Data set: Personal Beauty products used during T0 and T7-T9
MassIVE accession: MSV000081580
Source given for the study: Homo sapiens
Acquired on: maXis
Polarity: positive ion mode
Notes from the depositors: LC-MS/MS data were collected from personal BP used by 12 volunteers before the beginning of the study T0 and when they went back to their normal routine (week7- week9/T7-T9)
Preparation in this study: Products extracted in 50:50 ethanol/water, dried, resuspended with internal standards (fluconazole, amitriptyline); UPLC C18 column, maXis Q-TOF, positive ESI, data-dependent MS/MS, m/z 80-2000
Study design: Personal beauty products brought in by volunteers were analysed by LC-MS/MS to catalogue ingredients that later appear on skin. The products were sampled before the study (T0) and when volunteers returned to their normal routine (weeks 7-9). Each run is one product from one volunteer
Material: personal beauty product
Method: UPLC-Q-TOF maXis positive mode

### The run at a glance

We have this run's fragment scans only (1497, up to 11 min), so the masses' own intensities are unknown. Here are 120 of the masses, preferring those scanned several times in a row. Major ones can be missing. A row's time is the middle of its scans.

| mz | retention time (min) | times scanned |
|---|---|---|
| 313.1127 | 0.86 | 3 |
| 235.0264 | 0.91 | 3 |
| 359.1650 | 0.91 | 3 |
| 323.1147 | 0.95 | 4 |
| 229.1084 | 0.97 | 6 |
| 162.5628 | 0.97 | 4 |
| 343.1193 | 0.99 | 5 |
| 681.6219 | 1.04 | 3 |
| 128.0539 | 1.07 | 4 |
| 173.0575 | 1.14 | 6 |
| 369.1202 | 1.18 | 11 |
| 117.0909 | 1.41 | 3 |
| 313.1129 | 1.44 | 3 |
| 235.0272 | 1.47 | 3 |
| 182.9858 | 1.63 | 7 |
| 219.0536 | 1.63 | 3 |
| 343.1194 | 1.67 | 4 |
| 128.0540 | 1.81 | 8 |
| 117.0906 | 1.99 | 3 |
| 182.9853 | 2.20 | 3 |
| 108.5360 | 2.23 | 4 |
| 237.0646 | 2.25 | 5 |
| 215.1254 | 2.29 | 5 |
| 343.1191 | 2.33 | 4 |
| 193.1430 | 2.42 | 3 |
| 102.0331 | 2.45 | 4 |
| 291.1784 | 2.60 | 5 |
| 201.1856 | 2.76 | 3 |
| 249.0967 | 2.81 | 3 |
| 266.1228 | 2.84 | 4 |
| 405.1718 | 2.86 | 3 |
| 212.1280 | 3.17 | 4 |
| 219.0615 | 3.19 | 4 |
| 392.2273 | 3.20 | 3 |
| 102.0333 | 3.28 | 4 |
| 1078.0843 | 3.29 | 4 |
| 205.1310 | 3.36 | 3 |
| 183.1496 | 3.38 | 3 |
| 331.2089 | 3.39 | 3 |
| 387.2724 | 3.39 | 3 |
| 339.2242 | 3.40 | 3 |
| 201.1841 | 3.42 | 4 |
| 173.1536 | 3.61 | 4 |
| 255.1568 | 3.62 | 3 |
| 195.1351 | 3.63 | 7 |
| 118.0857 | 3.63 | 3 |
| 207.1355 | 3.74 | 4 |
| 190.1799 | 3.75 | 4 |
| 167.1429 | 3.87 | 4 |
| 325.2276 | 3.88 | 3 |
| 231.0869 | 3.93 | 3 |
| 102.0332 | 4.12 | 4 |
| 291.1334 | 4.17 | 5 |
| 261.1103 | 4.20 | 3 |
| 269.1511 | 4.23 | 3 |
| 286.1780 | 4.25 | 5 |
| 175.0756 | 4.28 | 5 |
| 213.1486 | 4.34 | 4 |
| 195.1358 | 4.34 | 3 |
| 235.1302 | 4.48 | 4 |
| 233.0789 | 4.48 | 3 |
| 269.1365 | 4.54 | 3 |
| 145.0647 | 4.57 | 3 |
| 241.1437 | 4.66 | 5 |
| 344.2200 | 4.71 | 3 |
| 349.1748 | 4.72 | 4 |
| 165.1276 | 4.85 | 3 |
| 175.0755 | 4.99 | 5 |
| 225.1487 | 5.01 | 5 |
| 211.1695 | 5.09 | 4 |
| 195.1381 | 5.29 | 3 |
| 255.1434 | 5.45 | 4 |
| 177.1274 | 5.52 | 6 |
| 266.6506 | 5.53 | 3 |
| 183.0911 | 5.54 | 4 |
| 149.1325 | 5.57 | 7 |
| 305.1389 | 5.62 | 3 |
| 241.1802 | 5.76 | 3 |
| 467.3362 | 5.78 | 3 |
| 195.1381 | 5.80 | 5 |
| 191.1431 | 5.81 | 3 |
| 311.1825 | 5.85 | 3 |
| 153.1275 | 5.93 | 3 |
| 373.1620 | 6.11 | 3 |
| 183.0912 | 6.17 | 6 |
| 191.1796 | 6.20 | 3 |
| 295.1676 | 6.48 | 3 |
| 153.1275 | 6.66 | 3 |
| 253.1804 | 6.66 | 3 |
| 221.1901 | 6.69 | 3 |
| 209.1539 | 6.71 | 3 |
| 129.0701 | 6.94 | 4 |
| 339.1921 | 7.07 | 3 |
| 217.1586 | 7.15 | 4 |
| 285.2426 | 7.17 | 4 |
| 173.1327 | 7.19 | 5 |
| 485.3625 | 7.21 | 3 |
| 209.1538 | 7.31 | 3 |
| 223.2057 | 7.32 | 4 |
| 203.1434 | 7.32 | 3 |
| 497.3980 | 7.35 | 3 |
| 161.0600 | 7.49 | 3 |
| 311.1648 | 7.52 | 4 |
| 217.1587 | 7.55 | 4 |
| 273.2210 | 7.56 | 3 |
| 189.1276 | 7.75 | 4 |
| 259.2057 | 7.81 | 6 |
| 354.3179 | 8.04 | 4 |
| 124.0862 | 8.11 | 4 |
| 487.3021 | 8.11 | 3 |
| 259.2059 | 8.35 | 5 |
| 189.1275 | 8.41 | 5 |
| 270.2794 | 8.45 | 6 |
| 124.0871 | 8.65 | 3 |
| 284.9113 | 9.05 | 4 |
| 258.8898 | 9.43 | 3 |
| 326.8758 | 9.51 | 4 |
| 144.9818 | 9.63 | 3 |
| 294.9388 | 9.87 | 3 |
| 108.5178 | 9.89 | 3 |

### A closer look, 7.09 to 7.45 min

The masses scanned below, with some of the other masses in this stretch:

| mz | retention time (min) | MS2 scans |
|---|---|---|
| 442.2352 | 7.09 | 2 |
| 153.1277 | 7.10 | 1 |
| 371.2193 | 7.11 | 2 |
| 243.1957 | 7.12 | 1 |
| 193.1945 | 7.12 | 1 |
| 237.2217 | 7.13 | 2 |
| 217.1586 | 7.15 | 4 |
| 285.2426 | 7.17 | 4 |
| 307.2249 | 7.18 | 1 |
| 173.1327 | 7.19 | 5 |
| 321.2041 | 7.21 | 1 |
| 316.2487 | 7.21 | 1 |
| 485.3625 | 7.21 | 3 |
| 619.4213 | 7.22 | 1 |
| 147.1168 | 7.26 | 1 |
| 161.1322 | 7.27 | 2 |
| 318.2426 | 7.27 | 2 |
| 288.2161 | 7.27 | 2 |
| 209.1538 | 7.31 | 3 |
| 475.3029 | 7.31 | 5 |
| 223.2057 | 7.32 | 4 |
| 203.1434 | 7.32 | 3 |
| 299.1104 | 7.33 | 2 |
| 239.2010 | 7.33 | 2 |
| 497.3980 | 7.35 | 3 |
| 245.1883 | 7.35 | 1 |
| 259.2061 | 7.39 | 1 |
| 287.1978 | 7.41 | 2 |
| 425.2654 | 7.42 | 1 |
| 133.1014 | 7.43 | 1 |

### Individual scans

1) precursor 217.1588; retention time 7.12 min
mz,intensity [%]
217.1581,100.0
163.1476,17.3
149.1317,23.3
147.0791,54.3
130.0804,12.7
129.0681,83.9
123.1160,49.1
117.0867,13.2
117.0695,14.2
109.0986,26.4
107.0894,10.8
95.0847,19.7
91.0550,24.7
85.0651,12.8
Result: Ion formula C15H21O+; adduct and structure open.
Peaks: 217.1581 C15H21O+ precursor | 163.1476 C12H19+ | 149.1317 C11H17+ | 147.0791 C10H11O+ | 123.1160 C9H15+ | 117.0695 C9H9+ | 95.0847 C7H11+ | 91.0550 C7H7+ | 85.0651 C5H9O+
Possible structures for C15H20O [M+H]+ (probability): alpha-hexylcinnamaldehyde, CCCCCCC(C=O)=Cc1ccccc1 (0.31) | none of these (0.69)

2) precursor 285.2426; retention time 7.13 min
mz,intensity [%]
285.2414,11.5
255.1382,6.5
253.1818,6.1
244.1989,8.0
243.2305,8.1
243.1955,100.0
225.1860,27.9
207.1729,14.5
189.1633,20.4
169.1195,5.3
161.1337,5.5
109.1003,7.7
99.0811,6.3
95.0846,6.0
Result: C17H33O3+; most likely C17H32O3 as [M+H]+. No structure assigned.
Peaks: 285.2414 C17H33O3+ precursor | 243.2305 C15H31O2+ | 243.1955 C14H27O3+ | 225.1860 C14H25O2+ | 207.1729 C14H23O+ | 189.1633 C14H21+ | 109.1003 C8H13+ | 99.0811 C6H11O+ | 95.0846 C7H11+

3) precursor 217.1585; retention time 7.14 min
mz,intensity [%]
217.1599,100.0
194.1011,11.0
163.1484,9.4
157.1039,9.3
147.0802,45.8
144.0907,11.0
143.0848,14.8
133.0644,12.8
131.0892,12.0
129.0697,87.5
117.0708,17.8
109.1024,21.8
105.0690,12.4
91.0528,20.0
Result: Ion formula C15H21O+; adduct and structure open.
Peaks: 217.1599 C15H21O+ precursor | 163.1484 C12H19+ | 147.0802 C10H11O+ | 143.0848 C11H11+ | 133.0644 C9H9O+ | 129.0697 C10H9+ | 117.0708 C9H9+ | 109.1024 C8H13+ | 105.0690 C8H9+ | 91.0528 C7H7+

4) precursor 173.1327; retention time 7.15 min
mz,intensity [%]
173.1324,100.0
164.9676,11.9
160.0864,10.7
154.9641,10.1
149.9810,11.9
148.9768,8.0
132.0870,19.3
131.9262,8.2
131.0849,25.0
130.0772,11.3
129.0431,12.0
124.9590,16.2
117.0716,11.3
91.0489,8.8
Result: Ion formula probably C13H17+. A better scan would help confirm this.

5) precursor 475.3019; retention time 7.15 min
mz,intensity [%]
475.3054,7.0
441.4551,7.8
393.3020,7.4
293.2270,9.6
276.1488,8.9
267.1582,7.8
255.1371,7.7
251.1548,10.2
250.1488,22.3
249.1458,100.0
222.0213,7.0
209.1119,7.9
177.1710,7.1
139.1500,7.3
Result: Tentatively Methyl dihydrojasmonate, CCCCCC1C(=O)CCC1CC(=O)OC or a related isomer (C13H22O3, [2M+Na]+). Another ion of the same compound would help confirm this.
Peaks: 475.3054 C26H44NaO6+ precursor | 393.3020 C24H41O4+ | 249.1458 C13H22NaO3+

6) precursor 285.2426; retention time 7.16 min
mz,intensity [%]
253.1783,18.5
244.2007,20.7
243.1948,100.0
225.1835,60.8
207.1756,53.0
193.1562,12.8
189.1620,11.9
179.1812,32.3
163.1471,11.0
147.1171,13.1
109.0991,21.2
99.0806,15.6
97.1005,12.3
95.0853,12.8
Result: Ion formula C17H33O3+; adduct and structure open.
Peaks: 243.1948 C14H27O3+ | 225.1835 C14H25O2+ | 207.1756 C14H23O+ | 189.1620 C14H21+ | 147.1171 C11H15+ | 99.0806 C6H11O+ | 97.1005 C7H13+ | 95.0853 C7H11+

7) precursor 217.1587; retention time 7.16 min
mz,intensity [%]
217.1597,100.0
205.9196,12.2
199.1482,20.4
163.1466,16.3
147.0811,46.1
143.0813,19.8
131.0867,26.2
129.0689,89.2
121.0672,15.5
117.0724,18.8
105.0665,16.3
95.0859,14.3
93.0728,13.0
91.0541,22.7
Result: Ion formula C15H21O+; adduct and structure open.
Peaks: 217.1597 C15H21O+ precursor | 199.1482 C15H19+ | 163.1466 C12H19+ | 147.0811 C10H11O+ | 131.0867 C10H11+ | 129.0689 C10H9+ | 95.0859 C7H11+ | 91.0541 C7H7+

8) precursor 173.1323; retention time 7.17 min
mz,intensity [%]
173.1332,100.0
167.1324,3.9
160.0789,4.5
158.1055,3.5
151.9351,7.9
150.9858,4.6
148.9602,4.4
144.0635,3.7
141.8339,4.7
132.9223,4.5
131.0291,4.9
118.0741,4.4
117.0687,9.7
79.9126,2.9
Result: Ion formula probably C13H17+. A better scan would help confirm this.

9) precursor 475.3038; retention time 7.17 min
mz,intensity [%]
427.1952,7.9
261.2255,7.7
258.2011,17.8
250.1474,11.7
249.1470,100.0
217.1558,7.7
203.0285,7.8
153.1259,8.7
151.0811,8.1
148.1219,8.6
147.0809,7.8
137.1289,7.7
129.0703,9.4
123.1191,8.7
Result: Ion formula probably C26H44NaO6+.
Peaks: 217.1558 C13H22NaO+ | 147.0809 C10H11O+ | 129.0703 C10H9+

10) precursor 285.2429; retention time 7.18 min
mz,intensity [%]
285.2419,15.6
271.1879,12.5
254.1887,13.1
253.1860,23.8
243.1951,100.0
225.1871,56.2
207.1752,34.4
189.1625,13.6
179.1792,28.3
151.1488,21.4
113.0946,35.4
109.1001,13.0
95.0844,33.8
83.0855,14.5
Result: Ion formula probably C17H33O3+.
Peaks: 285.2419 C17H33O3+ precursor | 243.1951 C14H27O3+ | 207.1752 C14H23O+ | 189.1625 C14H21+ | 179.1792 C13H23+ | 151.1488 C11H19+ | 113.0946 C7H13O+ | 109.1001 C8H13+ | 95.0844 C7H11+ | 83.0855 C6H11+

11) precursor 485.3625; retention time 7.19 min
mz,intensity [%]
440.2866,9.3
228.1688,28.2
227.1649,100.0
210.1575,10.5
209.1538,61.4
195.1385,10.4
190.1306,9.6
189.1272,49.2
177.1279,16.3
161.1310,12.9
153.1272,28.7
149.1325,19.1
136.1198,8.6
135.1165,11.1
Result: Small ions: 149.1325 C11H17+. No formula scored well. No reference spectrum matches.

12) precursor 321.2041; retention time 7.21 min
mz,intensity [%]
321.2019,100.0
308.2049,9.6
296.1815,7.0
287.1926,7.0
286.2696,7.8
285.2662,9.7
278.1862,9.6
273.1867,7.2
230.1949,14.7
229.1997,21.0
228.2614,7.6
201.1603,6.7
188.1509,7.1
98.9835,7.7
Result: Ion formula probably C17H30NaO4+. Another ion of the same compound would help confirm this.

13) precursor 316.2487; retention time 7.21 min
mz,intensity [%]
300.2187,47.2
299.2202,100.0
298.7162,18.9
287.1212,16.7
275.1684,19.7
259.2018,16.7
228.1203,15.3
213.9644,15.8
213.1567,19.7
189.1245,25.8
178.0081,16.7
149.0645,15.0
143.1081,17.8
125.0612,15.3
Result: Ion formula probably C17H34NO4+. Much of the strong signal is not assigned to this ion.

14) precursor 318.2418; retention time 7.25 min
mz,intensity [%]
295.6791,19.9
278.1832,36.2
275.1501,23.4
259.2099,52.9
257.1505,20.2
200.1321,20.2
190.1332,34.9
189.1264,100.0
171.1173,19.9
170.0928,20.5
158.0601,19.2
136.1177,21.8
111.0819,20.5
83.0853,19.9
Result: Ion formula probably C20H32NO2+. Much of the strong signal is not assigned to this ion.

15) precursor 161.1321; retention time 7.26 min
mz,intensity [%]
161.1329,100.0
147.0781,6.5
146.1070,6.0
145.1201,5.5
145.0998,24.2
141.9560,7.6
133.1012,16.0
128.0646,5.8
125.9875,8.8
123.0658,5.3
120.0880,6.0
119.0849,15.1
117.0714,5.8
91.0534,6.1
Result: Ion formula C12H17+; adduct and structure open.

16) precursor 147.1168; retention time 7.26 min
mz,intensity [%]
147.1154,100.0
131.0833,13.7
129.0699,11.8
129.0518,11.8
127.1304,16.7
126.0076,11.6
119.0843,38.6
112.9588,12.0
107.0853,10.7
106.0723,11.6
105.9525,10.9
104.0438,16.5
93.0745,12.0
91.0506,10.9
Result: Ion formula probably C11H15+.

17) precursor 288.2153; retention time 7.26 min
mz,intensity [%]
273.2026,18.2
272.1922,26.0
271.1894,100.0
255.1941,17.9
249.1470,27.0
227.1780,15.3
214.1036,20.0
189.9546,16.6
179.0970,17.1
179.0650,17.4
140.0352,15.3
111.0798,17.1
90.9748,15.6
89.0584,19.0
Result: Neutral losses: NH3 to 271.1894. Ranked ion formulas (unconfirmed): C15H30NO4+, score 0.56. Assuming C15H30NO4+: peaks explained: 271.1894 C15H27O4+, 111.0798 C7H11O+. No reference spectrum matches.

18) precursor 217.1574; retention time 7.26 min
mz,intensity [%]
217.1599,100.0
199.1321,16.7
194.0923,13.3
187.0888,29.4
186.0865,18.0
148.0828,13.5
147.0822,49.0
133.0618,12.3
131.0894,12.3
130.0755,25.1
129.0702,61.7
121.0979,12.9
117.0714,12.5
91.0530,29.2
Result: Ion formula C15H21O+; adduct and structure open. A better scan would help confirm this. Much of the strong signal is not assigned to this ion.

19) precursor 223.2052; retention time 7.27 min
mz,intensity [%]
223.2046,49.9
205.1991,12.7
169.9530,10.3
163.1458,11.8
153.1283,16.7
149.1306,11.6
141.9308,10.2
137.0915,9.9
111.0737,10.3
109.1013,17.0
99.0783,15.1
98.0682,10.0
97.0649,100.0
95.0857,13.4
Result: Ion formula C15H27O+; adduct and structure open.
Peaks: 223.2046 C15H27O+ precursor | 153.1283 C10H17O+ | 109.1013 C8H13+ | 97.0649 C6H9O+ | 95.0857 C7H11+
Possible structures for C15H26O [M+H]+ (probability): Bisabolol, CC(C)=CCCC(C)(O)C1CC=C(C)CC1 (0.09) | nerolidol, C=CC(C)(O)CCC=C(C)CCC=C(C)C (0.05) | none of these (0.86)

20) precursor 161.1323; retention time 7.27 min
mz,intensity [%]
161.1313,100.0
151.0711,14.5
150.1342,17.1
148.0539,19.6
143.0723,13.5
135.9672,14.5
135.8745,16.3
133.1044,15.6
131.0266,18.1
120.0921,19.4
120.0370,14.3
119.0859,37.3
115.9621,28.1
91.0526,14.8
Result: Ion formula C12H17+; adduct and structure open. A better scan would help confirm this. Much of the strong signal is not assigned to this ion.

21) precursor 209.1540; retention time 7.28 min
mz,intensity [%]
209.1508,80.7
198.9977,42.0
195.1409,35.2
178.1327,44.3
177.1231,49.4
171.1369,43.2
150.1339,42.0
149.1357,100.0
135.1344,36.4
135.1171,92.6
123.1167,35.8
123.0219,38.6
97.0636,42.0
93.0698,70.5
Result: Small ions: 135.1171 C10H15+, 123.1167 C9H15+, 93.0698 C7H9+. No formula scored well. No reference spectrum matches.

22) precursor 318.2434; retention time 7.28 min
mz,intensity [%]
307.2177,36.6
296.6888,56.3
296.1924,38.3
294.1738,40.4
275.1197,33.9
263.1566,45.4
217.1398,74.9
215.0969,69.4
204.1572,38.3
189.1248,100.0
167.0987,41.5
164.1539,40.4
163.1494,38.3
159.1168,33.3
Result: Ion formula probably C20H32NO2+. Much of the strong signal is not assigned to this ion.

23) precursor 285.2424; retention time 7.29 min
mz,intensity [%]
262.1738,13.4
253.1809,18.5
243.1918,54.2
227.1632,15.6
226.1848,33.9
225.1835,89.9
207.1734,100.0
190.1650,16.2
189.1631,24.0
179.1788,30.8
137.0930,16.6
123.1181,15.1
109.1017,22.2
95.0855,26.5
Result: Ion formula probably C17H33O3+.
Peaks: 227.1632 C13H23O3+ | 225.1835 C14H25O2+ | 207.1734 C14H23O+ | 189.1631 C14H21+ | 179.1788 C13H23+ | 123.1181 C9H15+ | 109.1017 C8H13+ | 95.0855 C7H11+

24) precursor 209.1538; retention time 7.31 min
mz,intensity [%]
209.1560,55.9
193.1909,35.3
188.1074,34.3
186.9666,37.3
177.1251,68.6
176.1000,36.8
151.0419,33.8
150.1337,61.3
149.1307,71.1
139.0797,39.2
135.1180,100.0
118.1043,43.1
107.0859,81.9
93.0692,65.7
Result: Small ions: 135.1180 C10H15+, 107.0859 C8H11+. No formula scored well. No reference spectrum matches.

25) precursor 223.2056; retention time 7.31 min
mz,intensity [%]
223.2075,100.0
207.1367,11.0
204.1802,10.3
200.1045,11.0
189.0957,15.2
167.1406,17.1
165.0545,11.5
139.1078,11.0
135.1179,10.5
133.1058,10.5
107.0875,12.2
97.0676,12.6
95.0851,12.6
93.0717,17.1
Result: Ion formula C15H27O+; adduct and structure open.

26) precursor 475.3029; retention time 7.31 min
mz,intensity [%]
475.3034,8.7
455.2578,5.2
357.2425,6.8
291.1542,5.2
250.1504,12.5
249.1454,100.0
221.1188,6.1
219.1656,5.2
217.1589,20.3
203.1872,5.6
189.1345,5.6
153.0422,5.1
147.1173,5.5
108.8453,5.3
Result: C26H44NaO6+; most likely C13H22O3 as [2M+Na]+. No structure assigned. Another ion of the same compound would help confirm this.
Peaks: 475.3034 C26H44NaO6+ precursor | 291.1542 C15H24NaO4+ | 249.1454 C13H22NaO3+ | 221.1188 C13H17O3+ | 217.1589 C15H21O+ | 147.1173 C11H15+

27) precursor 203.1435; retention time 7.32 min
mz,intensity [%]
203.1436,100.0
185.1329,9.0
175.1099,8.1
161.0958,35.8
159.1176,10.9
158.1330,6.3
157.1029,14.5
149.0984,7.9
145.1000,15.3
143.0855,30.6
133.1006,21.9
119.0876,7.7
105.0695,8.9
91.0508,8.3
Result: Ion formula C14H19O+; adduct and structure open.
Peaks: 203.1436 C14H19O+ precursor | 185.1329 C14H17+ | 161.0958 C11H13O+ | 159.1176 C12H15+ | 145.1000 C11H13+ | 143.0855 C11H11+ | 133.1006 C10H13+ | 105.0695 C8H9+

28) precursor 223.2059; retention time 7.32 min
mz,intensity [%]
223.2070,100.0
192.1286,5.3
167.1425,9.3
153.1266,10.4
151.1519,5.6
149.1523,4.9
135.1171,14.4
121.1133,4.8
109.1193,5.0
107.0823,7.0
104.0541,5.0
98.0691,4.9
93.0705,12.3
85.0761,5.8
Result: Ion formula C15H27O+; adduct and structure open.

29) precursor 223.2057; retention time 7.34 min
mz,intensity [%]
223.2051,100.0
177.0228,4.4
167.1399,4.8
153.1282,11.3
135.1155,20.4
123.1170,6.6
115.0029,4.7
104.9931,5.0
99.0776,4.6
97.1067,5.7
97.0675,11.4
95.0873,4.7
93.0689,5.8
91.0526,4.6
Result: Ion formula C15H27O+; adduct and structure open.

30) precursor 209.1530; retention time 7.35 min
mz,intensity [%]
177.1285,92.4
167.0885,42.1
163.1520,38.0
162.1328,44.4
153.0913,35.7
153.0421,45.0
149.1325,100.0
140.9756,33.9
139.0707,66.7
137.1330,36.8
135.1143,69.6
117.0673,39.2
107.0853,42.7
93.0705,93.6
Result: Ion formula C13H21O2+; adduct and structure open. Much of the strong signal is not assigned to this ion.

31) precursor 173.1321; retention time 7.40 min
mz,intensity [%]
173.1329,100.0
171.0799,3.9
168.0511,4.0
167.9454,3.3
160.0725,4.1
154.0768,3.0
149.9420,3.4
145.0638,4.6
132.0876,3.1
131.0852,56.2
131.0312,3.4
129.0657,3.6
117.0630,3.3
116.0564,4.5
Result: Ion formula probably C13H17+.
Peaks: 173.1329 C13H17+ precursor | 131.0852 C10H11+

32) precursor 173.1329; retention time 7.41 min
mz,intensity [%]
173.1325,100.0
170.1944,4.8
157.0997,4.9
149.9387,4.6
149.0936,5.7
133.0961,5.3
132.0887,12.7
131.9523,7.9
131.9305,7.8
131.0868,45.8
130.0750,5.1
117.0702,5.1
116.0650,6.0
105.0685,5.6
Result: Ion formula probably C13H17+.
Peaks: 173.1325 C13H17+ precursor | 157.0997 C12H13+ | 131.0868 C10H11+ | 117.0702 C9H9+ | 105.0685 C8H9+

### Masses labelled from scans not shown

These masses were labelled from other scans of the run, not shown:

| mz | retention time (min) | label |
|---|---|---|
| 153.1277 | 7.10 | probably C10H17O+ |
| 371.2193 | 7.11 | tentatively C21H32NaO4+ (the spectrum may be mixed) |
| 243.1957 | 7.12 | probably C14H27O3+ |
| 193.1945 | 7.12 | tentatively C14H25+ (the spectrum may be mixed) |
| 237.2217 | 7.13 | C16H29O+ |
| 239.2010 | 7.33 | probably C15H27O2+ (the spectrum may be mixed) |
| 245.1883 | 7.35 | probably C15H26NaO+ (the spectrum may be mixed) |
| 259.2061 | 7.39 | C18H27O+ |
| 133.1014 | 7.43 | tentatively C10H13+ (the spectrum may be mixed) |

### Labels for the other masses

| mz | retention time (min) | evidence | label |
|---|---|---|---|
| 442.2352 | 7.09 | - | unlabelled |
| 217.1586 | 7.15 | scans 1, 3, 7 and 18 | C15H21O+ |
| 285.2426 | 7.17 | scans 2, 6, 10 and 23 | probably C17H32O3 [M+H]+ |
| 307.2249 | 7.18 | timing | probably [M+Na]+ of the molecule that gives 285.2426 (C17H32O3) |
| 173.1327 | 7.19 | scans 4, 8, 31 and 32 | tentatively C13H17+ |
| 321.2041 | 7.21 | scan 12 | tentatively C17H30NaO4+ |
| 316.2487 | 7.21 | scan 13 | tentatively C17H34NO4+ (the spectrum may be mixed) |
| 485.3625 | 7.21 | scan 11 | unlabelled |
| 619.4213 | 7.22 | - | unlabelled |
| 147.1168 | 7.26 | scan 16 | tentatively C11H15+ |
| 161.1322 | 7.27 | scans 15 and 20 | probably C12H17+ |
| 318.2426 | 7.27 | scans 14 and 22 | tentatively C20H32NO2+ (the spectrum may be mixed) |
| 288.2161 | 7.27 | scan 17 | unlabelled |
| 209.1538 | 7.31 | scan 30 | probably C13H21O2+ (the spectrum may be mixed) |
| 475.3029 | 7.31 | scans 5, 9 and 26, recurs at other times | tentatively Methyl dihydrojasmonate or an isomer, C13H22O3 [2M+Na]+ (perhaps background, or a peak's tail) |
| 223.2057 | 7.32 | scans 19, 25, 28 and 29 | C15H27O+ |
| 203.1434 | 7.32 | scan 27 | C14H19O+ |
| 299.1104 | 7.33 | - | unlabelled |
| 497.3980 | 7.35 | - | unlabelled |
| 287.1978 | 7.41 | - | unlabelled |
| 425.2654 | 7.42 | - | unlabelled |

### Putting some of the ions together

- At 7.17 min, 2 masses probably come from one molecule, C17H32O3: 285.2426 [M+H]+ and 307.2249 [M+Na]+.